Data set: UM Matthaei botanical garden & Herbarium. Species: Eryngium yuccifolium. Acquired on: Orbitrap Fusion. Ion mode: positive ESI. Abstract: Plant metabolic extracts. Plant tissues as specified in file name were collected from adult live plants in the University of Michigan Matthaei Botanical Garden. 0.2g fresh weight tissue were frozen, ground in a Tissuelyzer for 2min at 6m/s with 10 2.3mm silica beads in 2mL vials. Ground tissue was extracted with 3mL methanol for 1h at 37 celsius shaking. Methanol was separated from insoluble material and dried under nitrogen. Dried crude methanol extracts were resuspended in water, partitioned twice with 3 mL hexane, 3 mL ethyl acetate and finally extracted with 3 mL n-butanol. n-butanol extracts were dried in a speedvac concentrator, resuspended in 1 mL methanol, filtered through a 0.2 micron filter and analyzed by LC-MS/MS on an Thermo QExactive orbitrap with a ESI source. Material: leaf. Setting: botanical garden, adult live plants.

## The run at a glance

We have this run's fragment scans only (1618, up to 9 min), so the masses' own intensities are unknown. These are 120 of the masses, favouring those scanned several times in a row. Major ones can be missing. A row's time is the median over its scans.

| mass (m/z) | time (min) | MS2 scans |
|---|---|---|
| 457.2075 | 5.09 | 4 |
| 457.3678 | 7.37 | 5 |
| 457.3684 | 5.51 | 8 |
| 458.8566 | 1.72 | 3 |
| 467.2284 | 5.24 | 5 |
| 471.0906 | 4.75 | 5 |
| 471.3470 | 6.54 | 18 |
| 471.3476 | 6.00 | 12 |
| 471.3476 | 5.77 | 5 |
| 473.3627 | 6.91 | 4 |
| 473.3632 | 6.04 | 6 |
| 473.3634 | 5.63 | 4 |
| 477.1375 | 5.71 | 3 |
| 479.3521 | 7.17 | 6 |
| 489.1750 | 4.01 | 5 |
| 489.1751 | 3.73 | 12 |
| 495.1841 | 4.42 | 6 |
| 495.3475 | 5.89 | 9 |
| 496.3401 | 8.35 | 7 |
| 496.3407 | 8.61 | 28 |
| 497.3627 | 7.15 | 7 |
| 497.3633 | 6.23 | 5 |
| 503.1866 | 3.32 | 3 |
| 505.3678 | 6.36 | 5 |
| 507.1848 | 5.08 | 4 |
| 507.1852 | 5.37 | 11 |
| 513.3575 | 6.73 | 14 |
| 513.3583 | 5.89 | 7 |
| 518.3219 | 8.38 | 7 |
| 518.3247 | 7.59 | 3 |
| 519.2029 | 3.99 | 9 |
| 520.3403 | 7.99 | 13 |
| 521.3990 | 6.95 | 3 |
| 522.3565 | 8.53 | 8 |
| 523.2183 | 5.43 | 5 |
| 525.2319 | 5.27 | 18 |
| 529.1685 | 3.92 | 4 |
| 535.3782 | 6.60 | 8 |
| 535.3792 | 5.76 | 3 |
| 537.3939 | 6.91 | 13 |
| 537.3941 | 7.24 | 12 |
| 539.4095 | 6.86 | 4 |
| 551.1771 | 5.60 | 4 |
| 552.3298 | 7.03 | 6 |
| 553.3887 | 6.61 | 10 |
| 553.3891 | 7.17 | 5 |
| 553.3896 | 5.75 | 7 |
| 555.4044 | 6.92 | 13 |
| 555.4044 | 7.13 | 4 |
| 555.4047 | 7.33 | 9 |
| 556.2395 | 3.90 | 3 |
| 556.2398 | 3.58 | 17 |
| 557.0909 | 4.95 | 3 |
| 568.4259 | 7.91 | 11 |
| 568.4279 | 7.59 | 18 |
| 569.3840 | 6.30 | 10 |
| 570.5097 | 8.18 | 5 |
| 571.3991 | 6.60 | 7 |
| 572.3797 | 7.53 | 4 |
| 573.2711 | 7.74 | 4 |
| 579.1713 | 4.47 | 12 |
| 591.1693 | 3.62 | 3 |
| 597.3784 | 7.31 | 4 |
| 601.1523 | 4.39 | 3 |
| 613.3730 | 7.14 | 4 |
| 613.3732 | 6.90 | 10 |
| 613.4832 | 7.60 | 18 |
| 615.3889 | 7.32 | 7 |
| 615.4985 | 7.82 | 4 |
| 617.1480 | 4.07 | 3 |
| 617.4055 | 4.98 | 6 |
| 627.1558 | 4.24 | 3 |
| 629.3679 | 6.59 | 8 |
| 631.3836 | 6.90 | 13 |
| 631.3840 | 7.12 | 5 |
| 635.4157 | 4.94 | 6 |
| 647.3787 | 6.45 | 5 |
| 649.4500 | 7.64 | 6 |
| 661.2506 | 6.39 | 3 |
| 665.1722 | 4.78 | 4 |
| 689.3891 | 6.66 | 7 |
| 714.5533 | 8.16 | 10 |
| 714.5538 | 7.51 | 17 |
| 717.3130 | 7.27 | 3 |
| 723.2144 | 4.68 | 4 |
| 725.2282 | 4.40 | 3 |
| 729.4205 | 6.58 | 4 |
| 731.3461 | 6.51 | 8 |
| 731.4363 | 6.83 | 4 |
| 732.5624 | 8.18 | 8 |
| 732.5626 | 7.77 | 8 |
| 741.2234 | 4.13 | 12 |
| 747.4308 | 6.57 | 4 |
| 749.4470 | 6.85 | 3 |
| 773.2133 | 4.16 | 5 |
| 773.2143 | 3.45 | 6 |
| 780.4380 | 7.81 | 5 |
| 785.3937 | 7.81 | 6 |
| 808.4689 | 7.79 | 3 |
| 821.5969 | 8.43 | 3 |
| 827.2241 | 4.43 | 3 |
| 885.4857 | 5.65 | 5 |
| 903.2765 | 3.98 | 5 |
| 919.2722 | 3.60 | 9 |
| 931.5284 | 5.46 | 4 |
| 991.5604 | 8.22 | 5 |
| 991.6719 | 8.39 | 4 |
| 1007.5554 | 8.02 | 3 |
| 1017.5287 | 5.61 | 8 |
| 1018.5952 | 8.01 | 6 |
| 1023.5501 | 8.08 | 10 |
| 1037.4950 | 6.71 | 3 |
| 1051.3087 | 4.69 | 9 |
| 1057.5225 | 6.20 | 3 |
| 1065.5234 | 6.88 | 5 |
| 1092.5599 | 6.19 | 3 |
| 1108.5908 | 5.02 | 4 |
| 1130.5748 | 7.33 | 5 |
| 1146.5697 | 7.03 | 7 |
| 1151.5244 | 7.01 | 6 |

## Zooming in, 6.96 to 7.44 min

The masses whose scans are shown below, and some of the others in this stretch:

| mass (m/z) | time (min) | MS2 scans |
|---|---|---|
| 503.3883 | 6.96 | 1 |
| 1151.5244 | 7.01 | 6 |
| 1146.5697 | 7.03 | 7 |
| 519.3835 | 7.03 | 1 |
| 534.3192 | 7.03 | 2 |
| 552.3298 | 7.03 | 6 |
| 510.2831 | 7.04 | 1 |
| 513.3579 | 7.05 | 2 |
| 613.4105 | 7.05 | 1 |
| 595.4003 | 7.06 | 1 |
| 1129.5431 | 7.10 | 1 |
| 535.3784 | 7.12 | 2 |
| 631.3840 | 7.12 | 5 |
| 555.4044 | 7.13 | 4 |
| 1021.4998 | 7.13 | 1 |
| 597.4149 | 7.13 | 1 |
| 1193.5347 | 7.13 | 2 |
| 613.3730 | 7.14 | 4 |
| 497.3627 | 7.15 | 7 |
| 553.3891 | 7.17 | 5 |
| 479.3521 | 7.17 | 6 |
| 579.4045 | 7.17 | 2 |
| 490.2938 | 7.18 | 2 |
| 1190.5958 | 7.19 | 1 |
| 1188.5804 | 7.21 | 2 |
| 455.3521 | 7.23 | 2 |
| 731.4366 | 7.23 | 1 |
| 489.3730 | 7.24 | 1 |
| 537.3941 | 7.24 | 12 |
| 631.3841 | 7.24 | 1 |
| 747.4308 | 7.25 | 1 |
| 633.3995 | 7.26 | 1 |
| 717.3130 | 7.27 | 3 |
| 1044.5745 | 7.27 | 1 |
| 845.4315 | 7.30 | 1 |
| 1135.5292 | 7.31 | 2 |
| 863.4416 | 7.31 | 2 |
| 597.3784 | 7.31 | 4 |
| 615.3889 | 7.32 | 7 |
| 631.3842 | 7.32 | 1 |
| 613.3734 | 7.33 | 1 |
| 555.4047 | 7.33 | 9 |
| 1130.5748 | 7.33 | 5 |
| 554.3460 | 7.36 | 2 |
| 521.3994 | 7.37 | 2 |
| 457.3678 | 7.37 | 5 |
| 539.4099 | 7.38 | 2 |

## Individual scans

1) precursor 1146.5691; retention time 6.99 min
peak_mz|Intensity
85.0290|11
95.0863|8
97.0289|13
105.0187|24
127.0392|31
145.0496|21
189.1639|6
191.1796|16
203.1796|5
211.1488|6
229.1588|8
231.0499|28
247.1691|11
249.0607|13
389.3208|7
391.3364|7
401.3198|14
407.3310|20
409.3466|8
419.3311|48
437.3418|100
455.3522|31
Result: Ion C55H88NO24+, likely [M+NH4]+ of C55H84O24; structure open. Likely class: Prenol lipids.
Peaks:
  455.3522 C30H47O3+
  437.3418 C30H45O2+
  419.3311 C30H43O+
  409.3466 C29H45O+
  407.3310 C29H43O+
  391.3364 C29H43+
  389.3208 C29H41+
  249.0607 C9H13O8+
  247.1691 C16H23O2+
  231.0499 C9H11O7+
  229.1588 C16H21O+
  211.1488 C16H19+
  203.1796 C15H23+
  191.1796 C14H23+
  189.1639 C14H21+
  145.0496 C6H9O4+
  127.0392 C6H7O3+
  105.0187 C3H5O4+
  97.0289 C5H5O2+
  95.0863 C7H11+
  85.0290 C4H5O2+

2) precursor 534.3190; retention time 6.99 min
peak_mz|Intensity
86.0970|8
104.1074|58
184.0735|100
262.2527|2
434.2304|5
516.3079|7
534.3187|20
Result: Likely the lipid PC 18:2 (C26H48NO8P, [M+H]+).
Peaks:
  534.3187 C26H49NO8P+ (precursor)
  434.2304 C20H37NO7P+
  184.0735 C5H15NO4P+
  104.1074 C5H14NO+
  86.0970 C5H12N+

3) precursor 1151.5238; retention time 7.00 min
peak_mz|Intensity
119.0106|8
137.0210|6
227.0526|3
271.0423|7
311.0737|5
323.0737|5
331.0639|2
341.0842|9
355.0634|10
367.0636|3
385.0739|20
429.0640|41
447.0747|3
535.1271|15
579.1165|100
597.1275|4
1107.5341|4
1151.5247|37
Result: Elutes with scan 1, and together they fit one molecule, C55H84O24, as [M+NH4]+ there and [M+Na]+ here. So this ion is probably C55H84NaO24+.

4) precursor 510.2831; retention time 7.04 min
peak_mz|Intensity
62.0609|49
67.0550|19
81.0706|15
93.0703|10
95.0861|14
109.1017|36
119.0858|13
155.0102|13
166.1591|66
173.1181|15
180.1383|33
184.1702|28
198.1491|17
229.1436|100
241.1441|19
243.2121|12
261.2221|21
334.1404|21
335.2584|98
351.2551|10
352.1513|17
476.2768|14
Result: Formula candidates: C23H45NO9P+, score 0.59. Top candidate: [M+H]+ of C23H44NO9P. Assuming C23H45NO9P+: peaks explained: 351.2551 C21H35O4+, 335.2584 C21H35O3+, 261.2221 C18H29O+, 243.2121 C18H27+, 241.1441 C13H21O4+, 229.1436 C12H21O4+, 198.1491 C11H20NO2+, 184.1702 C11H22NO+, 180.1383 C11H18NO+, 173.1181 C9H17O3+, 166.1591 C11H20N+, 155.0102 C3H8O5P+, 119.0858 C9H11+, 109.1017 C8H13+, 95.0861 C7H11+, 93.0703 C7H9+, 81.0706 C6H9+, 67.0550 C5H7+, 62.0609 C2H8NO+.

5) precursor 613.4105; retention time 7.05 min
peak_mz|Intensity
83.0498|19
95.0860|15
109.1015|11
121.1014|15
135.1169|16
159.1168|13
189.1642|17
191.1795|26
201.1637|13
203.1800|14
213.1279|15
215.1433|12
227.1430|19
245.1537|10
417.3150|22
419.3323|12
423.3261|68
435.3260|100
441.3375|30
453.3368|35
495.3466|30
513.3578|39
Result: Ion C37H57O7+, likely [M+H]+ of C37H56O7; structure open.
Peaks:
  513.3578 C32H49O5+
  495.3466 C32H47O4+
  453.3368 C30H45O3+
  441.3375 C29H45O3+
  435.3260 C30H43O2+
  423.3261 C29H43O2+
  419.3323 C30H43O+
  417.3150 C30H41O+
  245.1537 C16H21O2+
  227.1430 C16H19O+
  215.1433 C15H19O+
  213.1279 C15H17O+
  203.1800 C15H23+
  201.1637 C15H21+
  191.1795 C14H23+
  189.1642 C14H21+
  159.1168 C12H15+
  135.1169 C10H15+
  121.1014 C9H13+
  109.1015 C8H13+
  95.0860 C7H11+
  83.0498 C5H7O+

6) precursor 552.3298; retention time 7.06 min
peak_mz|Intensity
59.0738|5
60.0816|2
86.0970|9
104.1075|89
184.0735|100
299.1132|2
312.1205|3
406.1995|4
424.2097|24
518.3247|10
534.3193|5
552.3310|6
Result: A weak lead: LPC 18:2;O2, C26H50NO9P, [M+H]+.
Peaks:
  552.3310 C26H51NO9P+ (precursor)
  534.3193 C26H49NO8P+ (H2O lost)
  424.2097 C18H35NO8P+
  406.1995 C18H33NO7P+
  184.0735 C5H15NO4P+
  104.1075 C5H14NO+
  86.0970 C5H12N+

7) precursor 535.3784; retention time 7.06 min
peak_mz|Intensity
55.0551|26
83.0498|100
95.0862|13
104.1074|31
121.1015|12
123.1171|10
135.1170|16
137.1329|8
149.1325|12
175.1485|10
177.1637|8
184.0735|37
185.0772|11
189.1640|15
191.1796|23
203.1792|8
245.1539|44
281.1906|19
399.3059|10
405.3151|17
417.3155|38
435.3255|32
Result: By mass alone: 149.1325 C11H17+, 137.1329 C10H17+, 135.1170 C10H15+, 123.1171 C9H15+, 121.1015 C9H13+, 104.1074 C5H14NO+, 95.0862 C7H11+, 83.0498 C5H7O+. Formula candidates: C27H55N2O6S+, score 0.11.

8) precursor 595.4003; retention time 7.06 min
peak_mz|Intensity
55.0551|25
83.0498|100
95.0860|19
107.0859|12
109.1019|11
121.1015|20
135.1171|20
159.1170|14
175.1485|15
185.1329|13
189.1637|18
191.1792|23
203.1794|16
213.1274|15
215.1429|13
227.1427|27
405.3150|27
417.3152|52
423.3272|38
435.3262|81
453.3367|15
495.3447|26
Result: Comes out with scan 5, and together they fit one molecule, C37H56O7, as [M+H]+ there and [M+H-H2O]+ here. The ion is then C37H55O6+.
Peaks:
  453.3367 C30H45O3+
  435.3262 C30H43O2+
  423.3272 C29H43O2+
  417.3152 C30H41O+
  405.3150 C29H41O+
  215.1429 C15H19O+
  213.1274 C15H17O+
  203.1794 C15H23+
  191.1792 C14H23+
  189.1637 C14H21+
  185.1329 C14H17+
  175.1485 C13H19+
  159.1170 C12H15+
  135.1171 C10H15+
  121.1015 C9H13+
  109.1019 C8H13+
  107.0859 C8H11+
  95.0860 C7H11+
  83.0498 C5H7O+
  55.0551 C4H7+

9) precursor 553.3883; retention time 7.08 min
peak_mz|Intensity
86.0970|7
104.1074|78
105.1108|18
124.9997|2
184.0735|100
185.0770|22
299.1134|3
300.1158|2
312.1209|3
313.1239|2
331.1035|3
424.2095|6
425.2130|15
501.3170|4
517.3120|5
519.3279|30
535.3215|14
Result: By mass alone: 104.1074 C5H14NO+, 86.0970 C5H12N+.

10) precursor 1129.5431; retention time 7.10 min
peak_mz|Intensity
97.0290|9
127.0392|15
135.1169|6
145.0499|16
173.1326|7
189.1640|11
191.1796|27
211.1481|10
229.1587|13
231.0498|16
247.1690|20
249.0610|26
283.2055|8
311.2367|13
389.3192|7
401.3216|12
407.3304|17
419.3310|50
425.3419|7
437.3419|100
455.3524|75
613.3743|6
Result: Appears at about the same time as scan 1, and the two masses fit one molecule, C55H84O24, as [M+NH4]+ there and [M+H]+ here. So this ion is probably C55H85O24+.
Peaks:
  455.3524 C30H47O3+
  437.3419 C30H45O2+
  425.3419 C29H45O2+
  419.3310 C30H43O+
  401.3216 C30H41+
  283.2055 C20H27O+
  249.0610 C9H13O8+
  231.0498 C9H11O7+
  229.1587 C16H21O+
  211.1481 C16H19+
  191.1796 C14H23+
  189.1640 C14H21+
  173.1326 C13H17+
  145.0499 C6H9O4+
  135.1169 C10H15+
  127.0392 C6H7O3+
  97.0290 C5H5O2+

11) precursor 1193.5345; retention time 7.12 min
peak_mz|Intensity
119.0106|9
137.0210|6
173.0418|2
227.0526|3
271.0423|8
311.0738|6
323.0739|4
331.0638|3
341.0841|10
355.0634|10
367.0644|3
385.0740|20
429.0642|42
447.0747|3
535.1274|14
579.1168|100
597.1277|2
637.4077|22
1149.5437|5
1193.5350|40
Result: The ion is C57H86NaO25+. This ion alone may not settle the call. Some main peaks are unassigned, so the spectrum may be mixed.

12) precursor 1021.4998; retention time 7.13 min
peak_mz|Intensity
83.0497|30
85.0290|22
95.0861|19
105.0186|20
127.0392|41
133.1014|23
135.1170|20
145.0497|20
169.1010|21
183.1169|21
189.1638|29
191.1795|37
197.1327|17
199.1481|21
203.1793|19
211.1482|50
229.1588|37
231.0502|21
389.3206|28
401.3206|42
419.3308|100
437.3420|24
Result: Ion C50H78NaO20+, likely [M+Na]+ of C50H78O20; structure open. This ion alone may not settle the call.
Peaks:
  389.3206 C29H41+
  231.0502 C9H11O7+
  229.1588 C16H21O+
  211.1482 C16H19+
  203.1793 C15H23+
  199.1481 C15H19+
  197.1327 C15H17+
  191.1795 C14H23+
  189.1638 C14H21+
  183.1169 C14H15+
  169.1010 C13H13+
  145.0497 C6H9O4+
  135.1170 C10H15+
  133.1014 C10H13+
  127.0392 C6H7O3+
  105.0186 C3H5O4+
  95.0861 C7H11+
  85.0290 C4H5O2+
  83.0497 C5H7O+

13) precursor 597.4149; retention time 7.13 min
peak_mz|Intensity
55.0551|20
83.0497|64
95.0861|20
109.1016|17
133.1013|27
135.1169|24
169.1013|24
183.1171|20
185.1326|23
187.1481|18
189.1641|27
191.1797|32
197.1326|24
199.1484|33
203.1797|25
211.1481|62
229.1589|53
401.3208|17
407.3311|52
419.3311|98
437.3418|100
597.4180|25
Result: The ion is C37H57O6+.
Peaks:
  597.4180 C37H57O6+ (precursor)
  437.3418 C30H45O2+
  419.3311 C30H43O+
  407.3311 C29H43O+
  401.3208 C30H41+
  229.1589 C16H21O+
  211.1481 C16H19+
  203.1797 C15H23+
  199.1484 C15H19+
  197.1326 C15H17+
  191.1797 C14H23+
  189.1641 C14H21+
  187.1481 C14H19+
  185.1326 C14H17+
  183.1171 C14H15+
  169.1013 C13H13+
  135.1169 C10H15+
  133.1013 C10H13+
  109.1016 C8H13+
  95.0861 C7H11+
  83.0497 C5H7O+
  55.0551 C4H7+

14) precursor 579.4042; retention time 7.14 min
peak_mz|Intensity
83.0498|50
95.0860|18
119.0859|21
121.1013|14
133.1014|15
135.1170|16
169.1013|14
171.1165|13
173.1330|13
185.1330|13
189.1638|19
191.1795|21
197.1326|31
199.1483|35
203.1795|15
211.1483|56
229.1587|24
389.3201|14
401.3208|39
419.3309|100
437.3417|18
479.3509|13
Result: The ion is C37H55O5+.
Peaks:
  437.3417 C30H45O2+
  419.3309 C30H43O+
  401.3208 C30H41+
  389.3201 C29H41+
  229.1587 C16H21O+
  211.1483 C16H19+
  203.1795 C15H23+
  199.1483 C15H19+
  197.1326 C15H17+
  191.1795 C14H23+
  189.1638 C14H21+
  185.1330 C14H17+
  173.1330 C13H17+
  171.1165 C13H15+
  169.1013 C13H13+
  135.1170 C10H15+
  133.1014 C10H13+
  121.1013 C9H13+
  119.0859 C9H11+
  95.0860 C7H11+
  83.0498 C5H7O+

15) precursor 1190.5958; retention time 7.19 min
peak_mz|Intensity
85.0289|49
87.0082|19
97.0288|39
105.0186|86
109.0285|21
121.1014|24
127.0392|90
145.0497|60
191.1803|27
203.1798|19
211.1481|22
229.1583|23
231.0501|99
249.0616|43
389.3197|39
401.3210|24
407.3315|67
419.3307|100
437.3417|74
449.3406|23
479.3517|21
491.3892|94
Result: Ion C57H92NO25+, likely [M+NH4]+ of C57H88O25; structure open. Likely class: Prenol lipids.
Chance of each structure for C57H88O25 [M+NH4]+:
  Soyasaponin Ag, CC(=O)OC1COC(OC2C(O)COC(OC3C(O)C(C)(C)CC4C5=CCC6C7(C)CCC(OC8OC(C(=O)O)C(O)C(O)C8OC8OCC(O)C(O)C8O)C(C)(CO)C7CCC6(C)C5(C)CCC43C)C2O)C(OC(C)=O)C1OC(C)=O: 0.14
  assamsaponins A, CC=C(C)C(=O)OC1CC(C)(C)CC2C3=CCC4C5(C)CCC(OC6OC(C(=O)O)C(O)C(OC7OCC(O)C(O)C7OC7OCC(O)C(O)C7O)C6OC6OC(CO)C(O)C(O)C6O)C(C)(C=O)C5CCC4(C)C3(C)CC(O)C12CO: 0.13
  Yiyeliangwanoside I, CC(=O)OC1COC(OC2CCC3(C)C(CCC4(C)C3CC=C3C5CC(C)(C(=O)O)CCC5(C(=O)OC5OC(CO)C(O)C(OC6OC(C)C(O)C(O)C6O)C5OC5OC(CO)C(O)C(O)C5O)CCC34C)C2(C)C)C(O)C1OC(C)=O: 0.06
  Yiyeliangwanoside III, CC(=O)OC1COC(OC2CCC3(C)C(CCC4(C)C3CC=C3C5CC(C)(C(=O)O)CCC5(C(=O)OC5OC(CO)C(O)C(OC6OC(C)C(O)C(O)C6O)C5OC5OC(CO)C(O)C(O)C5O)CCC34C)C2(C)C)C(OC(C)=O)C1O: 0.04
  something else: 0.63
Peaks:
  491.3892 C34H51O2+
  479.3517 C32H47O3+
  437.3417 C30H45O2+
  419.3307 C30H43O+
  407.3315 C29H43O+
  401.3210 C30H41+
  249.0616 C9H13O8+
  231.0501 C9H11O7+
  211.1481 C16H19+
  203.1798 C15H23+
  191.1803 C14H23+
  145.0497 C6H9O4+
  127.0392 C6H7O3+
  121.1014 C9H13+
  109.0285 C6H5O2+
  105.0186 C3H5O4+
  97.0288 C5H5O2+
  87.0082 C3H3O3+
  85.0289 C4H5O2+

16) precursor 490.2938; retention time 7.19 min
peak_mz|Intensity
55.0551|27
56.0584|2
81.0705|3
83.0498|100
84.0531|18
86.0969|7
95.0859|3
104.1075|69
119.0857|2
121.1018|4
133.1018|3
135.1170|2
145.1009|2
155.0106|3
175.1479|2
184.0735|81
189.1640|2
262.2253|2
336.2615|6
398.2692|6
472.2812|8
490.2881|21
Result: Level 3: LPC 16:3 | C24H44NO7P | [M+H]+.
Peaks:
  398.2692 C18H41NO6P+ (C6H4O lost)
  184.0735 C5H15NO4P+
  104.1075 C5H14NO+
  86.0969 C5H12N+
  83.0498 C5H7O+
  55.0551 C4H7+

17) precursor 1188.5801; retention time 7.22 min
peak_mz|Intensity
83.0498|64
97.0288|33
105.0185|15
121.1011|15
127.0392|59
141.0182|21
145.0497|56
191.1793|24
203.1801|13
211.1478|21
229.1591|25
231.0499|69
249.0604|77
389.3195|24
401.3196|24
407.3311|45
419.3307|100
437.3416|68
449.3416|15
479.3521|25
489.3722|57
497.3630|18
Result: Ion C57H90NO25+, likely [M+NH4]+ of C57H86O25; structure open. Likely class: Prenol lipids.
Peaks:
  497.3630 C32H49O4+
  479.3521 C32H47O3+
  449.3416 C31H45O2+
  437.3416 C30H45O2+
  419.3307 C30H43O+
  407.3311 C29H43O+
  249.0604 C9H13O8+
  231.0499 C9H11O7+
  229.1591 C16H21O+
  211.1478 C16H19+
  203.1801 C15H23+
  191.1793 C14H23+
  145.0497 C6H9O4+
  141.0182 C6H5O4+
  127.0392 C6H7O3+
  121.1011 C9H13+
  105.0185 C3H5O4+
  97.0288 C5H5O2+
  83.0498 C5H7O+

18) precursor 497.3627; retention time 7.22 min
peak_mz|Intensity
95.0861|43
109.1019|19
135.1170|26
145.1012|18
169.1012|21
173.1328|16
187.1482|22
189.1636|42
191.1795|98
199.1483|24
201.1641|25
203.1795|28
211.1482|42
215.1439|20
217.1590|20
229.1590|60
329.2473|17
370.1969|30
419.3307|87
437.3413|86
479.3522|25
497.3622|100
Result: The ion is C32H49O4+. Likely class: Prenol lipids.
Peaks:
  497.3622 C32H49O4+ (precursor)
  479.3522 C32H47O3+ (H2O lost)
  437.3413 C30H45O2+ (C2H4O2 lost)
  419.3307 C30H43O+ (C2H6O3 lost)
  329.2473 C22H33O2+
  229.1590 C16H21O+
  217.1590 C15H21O+
  215.1439 C15H19O+
  211.1482 C16H19+
  203.1795 C15H23+
  201.1641 C15H21+
  199.1483 C15H19+
  191.1795 C14H23+
  189.1636 C14H21+
  187.1482 C14H19+
  173.1328 C13H17+
  169.1012 C13H13+
  145.1012 C11H13+
  135.1170 C10H15+
  109.1019 C8H13+
  95.0861 C7H11+

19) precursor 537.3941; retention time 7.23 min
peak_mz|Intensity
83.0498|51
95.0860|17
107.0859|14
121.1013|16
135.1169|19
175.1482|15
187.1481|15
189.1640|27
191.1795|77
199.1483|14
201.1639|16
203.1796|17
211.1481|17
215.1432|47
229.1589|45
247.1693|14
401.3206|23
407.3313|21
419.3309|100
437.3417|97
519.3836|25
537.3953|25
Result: The ion is C35H53O4+.
Peaks:
  537.3953 C35H53O4+ (precursor)
  519.3836 C35H51O3+ (H2O lost)
  437.3417 C30H45O2+
  419.3309 C30H43O+
  407.3313 C29H43O+
  401.3206 C30H41+
  247.1693 C16H23O2+
  229.1589 C16H21O+
  215.1432 C15H19O+
  211.1481 C16H19+
  203.1796 C15H23+
  201.1639 C15H21+
  199.1483 C15H19+
  191.1795 C14H23+
  189.1640 C14H21+
  187.1481 C14H19+
  175.1482 C13H19+
  135.1169 C10H15+
  121.1013 C9H13+
  107.0859 C8H11+
  95.0860 C7H11+
  83.0498 C5H7O+

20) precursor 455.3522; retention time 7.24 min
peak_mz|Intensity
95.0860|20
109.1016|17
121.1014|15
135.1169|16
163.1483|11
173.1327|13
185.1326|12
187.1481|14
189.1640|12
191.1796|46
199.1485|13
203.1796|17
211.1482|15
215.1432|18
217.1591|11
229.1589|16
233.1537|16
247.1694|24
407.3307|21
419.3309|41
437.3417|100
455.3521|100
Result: The ion is C30H47O3+. Likely class: Prenol lipids. May be an in-source fragment.
Peaks:
  455.3521 C30H47O3+ (precursor)
  437.3417 C30H45O2+ (H2O lost)
  419.3309 C30H43O+ (2 H2O lost)
  407.3307 C29H43O+ (CH4O2 lost)
  247.1694 C16H23O2+
  233.1537 C15H21O2+
  229.1589 C16H21O+
  217.1591 C15H21O+
  215.1432 C15H19O+
  211.1482 C16H19+
  203.1796 C15H23+
  199.1485 C15H19+
  191.1796 C14H23+
  189.1640 C14H21+
  187.1481 C14H19+
  185.1326 C14H17+
  173.1327 C13H17+
  163.1483 C12H19+
  135.1169 C10H15+
  121.1014 C9H13+
  109.1016 C8H13+
  95.0860 C7H11+

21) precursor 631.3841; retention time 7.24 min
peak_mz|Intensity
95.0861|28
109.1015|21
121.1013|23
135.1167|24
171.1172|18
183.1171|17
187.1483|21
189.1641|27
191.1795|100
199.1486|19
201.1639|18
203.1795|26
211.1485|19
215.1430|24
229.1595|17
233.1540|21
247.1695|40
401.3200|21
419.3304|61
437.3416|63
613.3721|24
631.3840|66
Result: The ion is C36H55O9+.
Peaks:
  631.3840 C36H55O9+ (precursor)
  437.3416 C30H45O2+
  401.3200 C30H41+
  247.1695 C16H23O2+
  233.1540 C15H21O2+
  229.1595 C16H21O+
  215.1430 C15H19O+
  211.1485 C16H19+
  203.1795 C15H23+
  201.1639 C15H21+
  199.1486 C15H19+
  191.1795 C14H23+
  189.1641 C14H21+
  187.1483 C14H19+
  183.1171 C14H15+
  171.1172 C13H15+
  135.1167 C10H15+
  121.1013 C9H13+
  109.1015 C8H13+
  95.0861 C7H11+

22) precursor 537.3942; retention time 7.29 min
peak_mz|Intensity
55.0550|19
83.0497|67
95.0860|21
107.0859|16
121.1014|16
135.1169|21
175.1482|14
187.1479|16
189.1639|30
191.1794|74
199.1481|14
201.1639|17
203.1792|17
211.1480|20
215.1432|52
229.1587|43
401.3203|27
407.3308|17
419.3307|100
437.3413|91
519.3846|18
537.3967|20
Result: The ion is C35H53O4+.
Peaks:
  537.3967 C35H53O4+ (precursor)
  519.3846 C35H51O3+ (H2O lost)
  437.3413 C30H45O2+
  419.3307 C30H43O+
  407.3308 C29H43O+
  401.3203 C30H41+
  229.1587 C16H21O+
  215.1432 C15H19O+
  211.1480 C16H19+
  203.1792 C15H23+
  201.1639 C15H21+
  199.1481 C15H19+
  191.1794 C14H23+
  189.1639 C14H21+
  187.1479 C14H19+
  175.1482 C13H19+
  135.1169 C10H15+
  121.1014 C9H13+
  107.0859 C8H11+
  95.0860 C7H11+
  83.0497 C5H7O+
  55.0550 C4H7+

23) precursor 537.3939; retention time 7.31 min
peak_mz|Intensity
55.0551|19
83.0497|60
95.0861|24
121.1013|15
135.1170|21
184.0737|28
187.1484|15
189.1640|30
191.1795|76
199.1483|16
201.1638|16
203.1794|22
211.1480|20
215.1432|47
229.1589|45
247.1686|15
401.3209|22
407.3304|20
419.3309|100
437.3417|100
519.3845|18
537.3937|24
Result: The ion is C35H53O4+.
Peaks:
  537.3937 C35H53O4+ (precursor)
  519.3845 C35H51O3+ (H2O lost)
  437.3417 C30H45O2+
  419.3309 C30H43O+
  401.3209 C30H41+
  229.1589 C16H21O+
  215.1432 C15H19O+
  211.1480 C16H19+
  203.1794 C15H23+
  201.1638 C15H21+
  199.1483 C15H19+
  191.1795 C14H23+
  189.1640 C14H21+
  187.1484 C14H19+
  135.1170 C10H15+
  121.1013 C9H13+
  95.0861 C7H11+
  83.0497 C5H7O+
  55.0551 C4H7+

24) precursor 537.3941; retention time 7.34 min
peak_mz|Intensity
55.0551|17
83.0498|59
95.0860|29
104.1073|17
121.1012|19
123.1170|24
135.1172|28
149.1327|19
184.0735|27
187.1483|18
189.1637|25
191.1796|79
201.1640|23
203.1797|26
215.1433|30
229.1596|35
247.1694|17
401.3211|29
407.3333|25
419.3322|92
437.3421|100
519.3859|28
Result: The ion is C35H53O4+.
Peaks:
  519.3859 C35H51O3+ (H2O lost)
  437.3421 C30H45O2+
  419.3322 C30H43O+
  407.3333 C29H43O+
  401.3211 C30H41+
  247.1694 C16H23O2+
  229.1596 C16H21O+
  215.1433 C15H19O+
  203.1797 C15H23+
  201.1640 C15H21+
  191.1796 C14H23+
  189.1637 C14H21+
  187.1483 C14H19+
  149.1327 C11H17+
  135.1172 C10H15+
  123.1170 C9H15+
  121.1012 C9H13+
  95.0860 C7H11+
  83.0498 C5H7O+
  55.0551 C4H7+

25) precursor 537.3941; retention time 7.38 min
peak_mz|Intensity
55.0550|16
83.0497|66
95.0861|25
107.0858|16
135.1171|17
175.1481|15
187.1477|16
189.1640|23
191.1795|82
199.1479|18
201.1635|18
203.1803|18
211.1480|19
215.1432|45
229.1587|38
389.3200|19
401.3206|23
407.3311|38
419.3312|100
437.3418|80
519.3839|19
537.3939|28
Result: The ion is C35H53O4+.
Peaks:
  537.3939 C35H53O4+ (precursor)
  519.3839 C35H51O3+ (H2O lost)
  437.3418 C30H45O2+
  419.3312 C30H43O+
  407.3311 C29H43O+
  401.3206 C30H41+
  389.3200 C29H41+
  229.1587 C16H21O+
  215.1432 C15H19O+
  211.1480 C16H19+
  203.1803 C15H23+
  201.1635 C15H21+
  199.1479 C15H19+
  191.1795 C14H23+
  189.1640 C14H21+
  175.1481 C13H19+
  135.1171 C10H15+
  107.0858 C8H11+
  95.0861 C7H11+
  83.0497 C5H7O+
  55.0550 C4H7+

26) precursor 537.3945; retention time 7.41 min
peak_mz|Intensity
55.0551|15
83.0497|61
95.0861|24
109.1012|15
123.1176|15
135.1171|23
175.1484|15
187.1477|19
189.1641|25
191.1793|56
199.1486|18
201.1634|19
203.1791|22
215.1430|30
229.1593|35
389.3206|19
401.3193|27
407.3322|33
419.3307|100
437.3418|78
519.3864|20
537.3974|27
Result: Ion C35H53O4+, likely [M+H-2H2O]+ of C35H56O6; structure open.
Peaks:
  537.3974 C35H53O4+ (precursor)
  519.3864 C35H51O3+ (H2O lost)
  437.3418 C30H45O2+
  419.3307 C30H43O+
  407.3322 C29H43O+
  389.3206 C29H41+
  229.1593 C16H21O+
  215.1430 C15H19O+
  203.1791 C15H23+
  199.1486 C15H19+
  191.1793 C14H23+
  189.1641 C14H21+
  175.1484 C13H19+
  135.1171 C10H15+
  123.1176 C9H15+
  109.1012 C8H13+
  95.0861 C7H11+
  83.0497 C5H7O+
  55.0551 C4H7+

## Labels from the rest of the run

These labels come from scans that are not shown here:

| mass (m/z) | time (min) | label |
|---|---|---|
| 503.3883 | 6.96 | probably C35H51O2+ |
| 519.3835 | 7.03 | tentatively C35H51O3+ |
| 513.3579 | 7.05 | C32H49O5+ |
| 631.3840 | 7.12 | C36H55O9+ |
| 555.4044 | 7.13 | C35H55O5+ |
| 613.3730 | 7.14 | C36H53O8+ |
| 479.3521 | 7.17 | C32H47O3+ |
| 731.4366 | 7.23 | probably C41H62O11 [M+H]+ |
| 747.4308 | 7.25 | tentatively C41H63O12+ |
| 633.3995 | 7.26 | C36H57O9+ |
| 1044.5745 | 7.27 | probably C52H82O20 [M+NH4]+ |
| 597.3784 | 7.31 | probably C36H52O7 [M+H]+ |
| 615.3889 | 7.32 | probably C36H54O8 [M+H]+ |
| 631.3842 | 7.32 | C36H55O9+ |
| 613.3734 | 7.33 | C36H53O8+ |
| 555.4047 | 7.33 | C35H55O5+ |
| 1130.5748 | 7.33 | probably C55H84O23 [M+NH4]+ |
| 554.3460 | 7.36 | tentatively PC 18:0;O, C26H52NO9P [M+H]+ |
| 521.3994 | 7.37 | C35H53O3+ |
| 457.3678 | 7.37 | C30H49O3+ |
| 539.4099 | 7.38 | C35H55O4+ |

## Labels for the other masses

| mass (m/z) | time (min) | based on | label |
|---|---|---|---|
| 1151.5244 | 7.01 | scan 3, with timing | probably [M+Na]+ of the molecule that gives 1146.5697 (C55H84O24) |
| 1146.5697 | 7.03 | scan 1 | probably C55H84O24 [M+NH4]+ |
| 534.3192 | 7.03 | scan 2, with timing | likely PC 18:2, C26H48NO8P [M+H]+, though it may just be [M+H-H2O]+ of the molecule that gives 552.3298 (tentatively LPC 18:2;O2) |
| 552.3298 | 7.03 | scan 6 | tentatively LPC 18:2;O2, C26H50NO9P [M+H]+ |
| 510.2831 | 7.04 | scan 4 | unknown |
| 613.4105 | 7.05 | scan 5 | probably C37H56O7 [M+H]+ |
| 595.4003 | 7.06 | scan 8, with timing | probably [M+H-H2O]+ of the molecule that gives 613.4105 (C37H56O7) |
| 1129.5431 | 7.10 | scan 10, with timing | probably [M+H]+ of the molecule that gives 1146.5697 (C55H84O24) |
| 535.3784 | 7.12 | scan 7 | unknown |
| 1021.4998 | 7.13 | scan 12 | probably C50H78O20 [M+Na]+ |
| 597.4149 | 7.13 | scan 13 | C37H57O6+ |
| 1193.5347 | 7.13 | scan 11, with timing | probably [M+Na]+ of the molecule that gives 1188.5804 (C57H86O25) |
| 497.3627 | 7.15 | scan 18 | C32H49O4+ |
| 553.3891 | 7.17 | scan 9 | unknown |
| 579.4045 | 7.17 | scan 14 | C37H55O5+ |
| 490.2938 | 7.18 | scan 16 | LPC 16:3, C24H44NO7P [M+H]+ |
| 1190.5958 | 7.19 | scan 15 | probably C57H88O25 [M+NH4]+ |
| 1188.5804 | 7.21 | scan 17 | probably C57H86O25 [M+NH4]+ |
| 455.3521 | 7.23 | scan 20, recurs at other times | C30H47O3+ (perhaps background, or a peak's tail) |
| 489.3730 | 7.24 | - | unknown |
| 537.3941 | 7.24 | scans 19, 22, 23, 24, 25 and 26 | probably C35H56O6 [M+H-2H2O]+ |
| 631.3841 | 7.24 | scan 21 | C36H55O9+ |
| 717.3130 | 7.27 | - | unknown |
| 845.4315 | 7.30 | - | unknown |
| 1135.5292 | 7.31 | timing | probably [M+Na]+ of the molecule that gives 1130.5748 (C55H84O23) |
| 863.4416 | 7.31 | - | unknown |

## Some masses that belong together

- At 7.03 min, 3 masses probably come from one molecule, C55H84O24: 1146.5697 [M+NH4]+, 1129.5431 [M+H]+ and 1151.5244 [M+Na]+.
- At 7.05 min, 2 masses probably come from one molecule, C37H56O7: 613.4105 [M+H]+ and 595.4003 [M+H-H2O]+.
- At 7.21 min, 2 masses probably come from one molecule, C57H86O25: 1188.5804 [M+NH4]+ and 1193.5347 [M+Na]+.
- At 7.33 min, 2 masses probably come from one molecule, C55H84O23: 1130.5748 [M+NH4]+ and 1135.5292 [M+Na]+.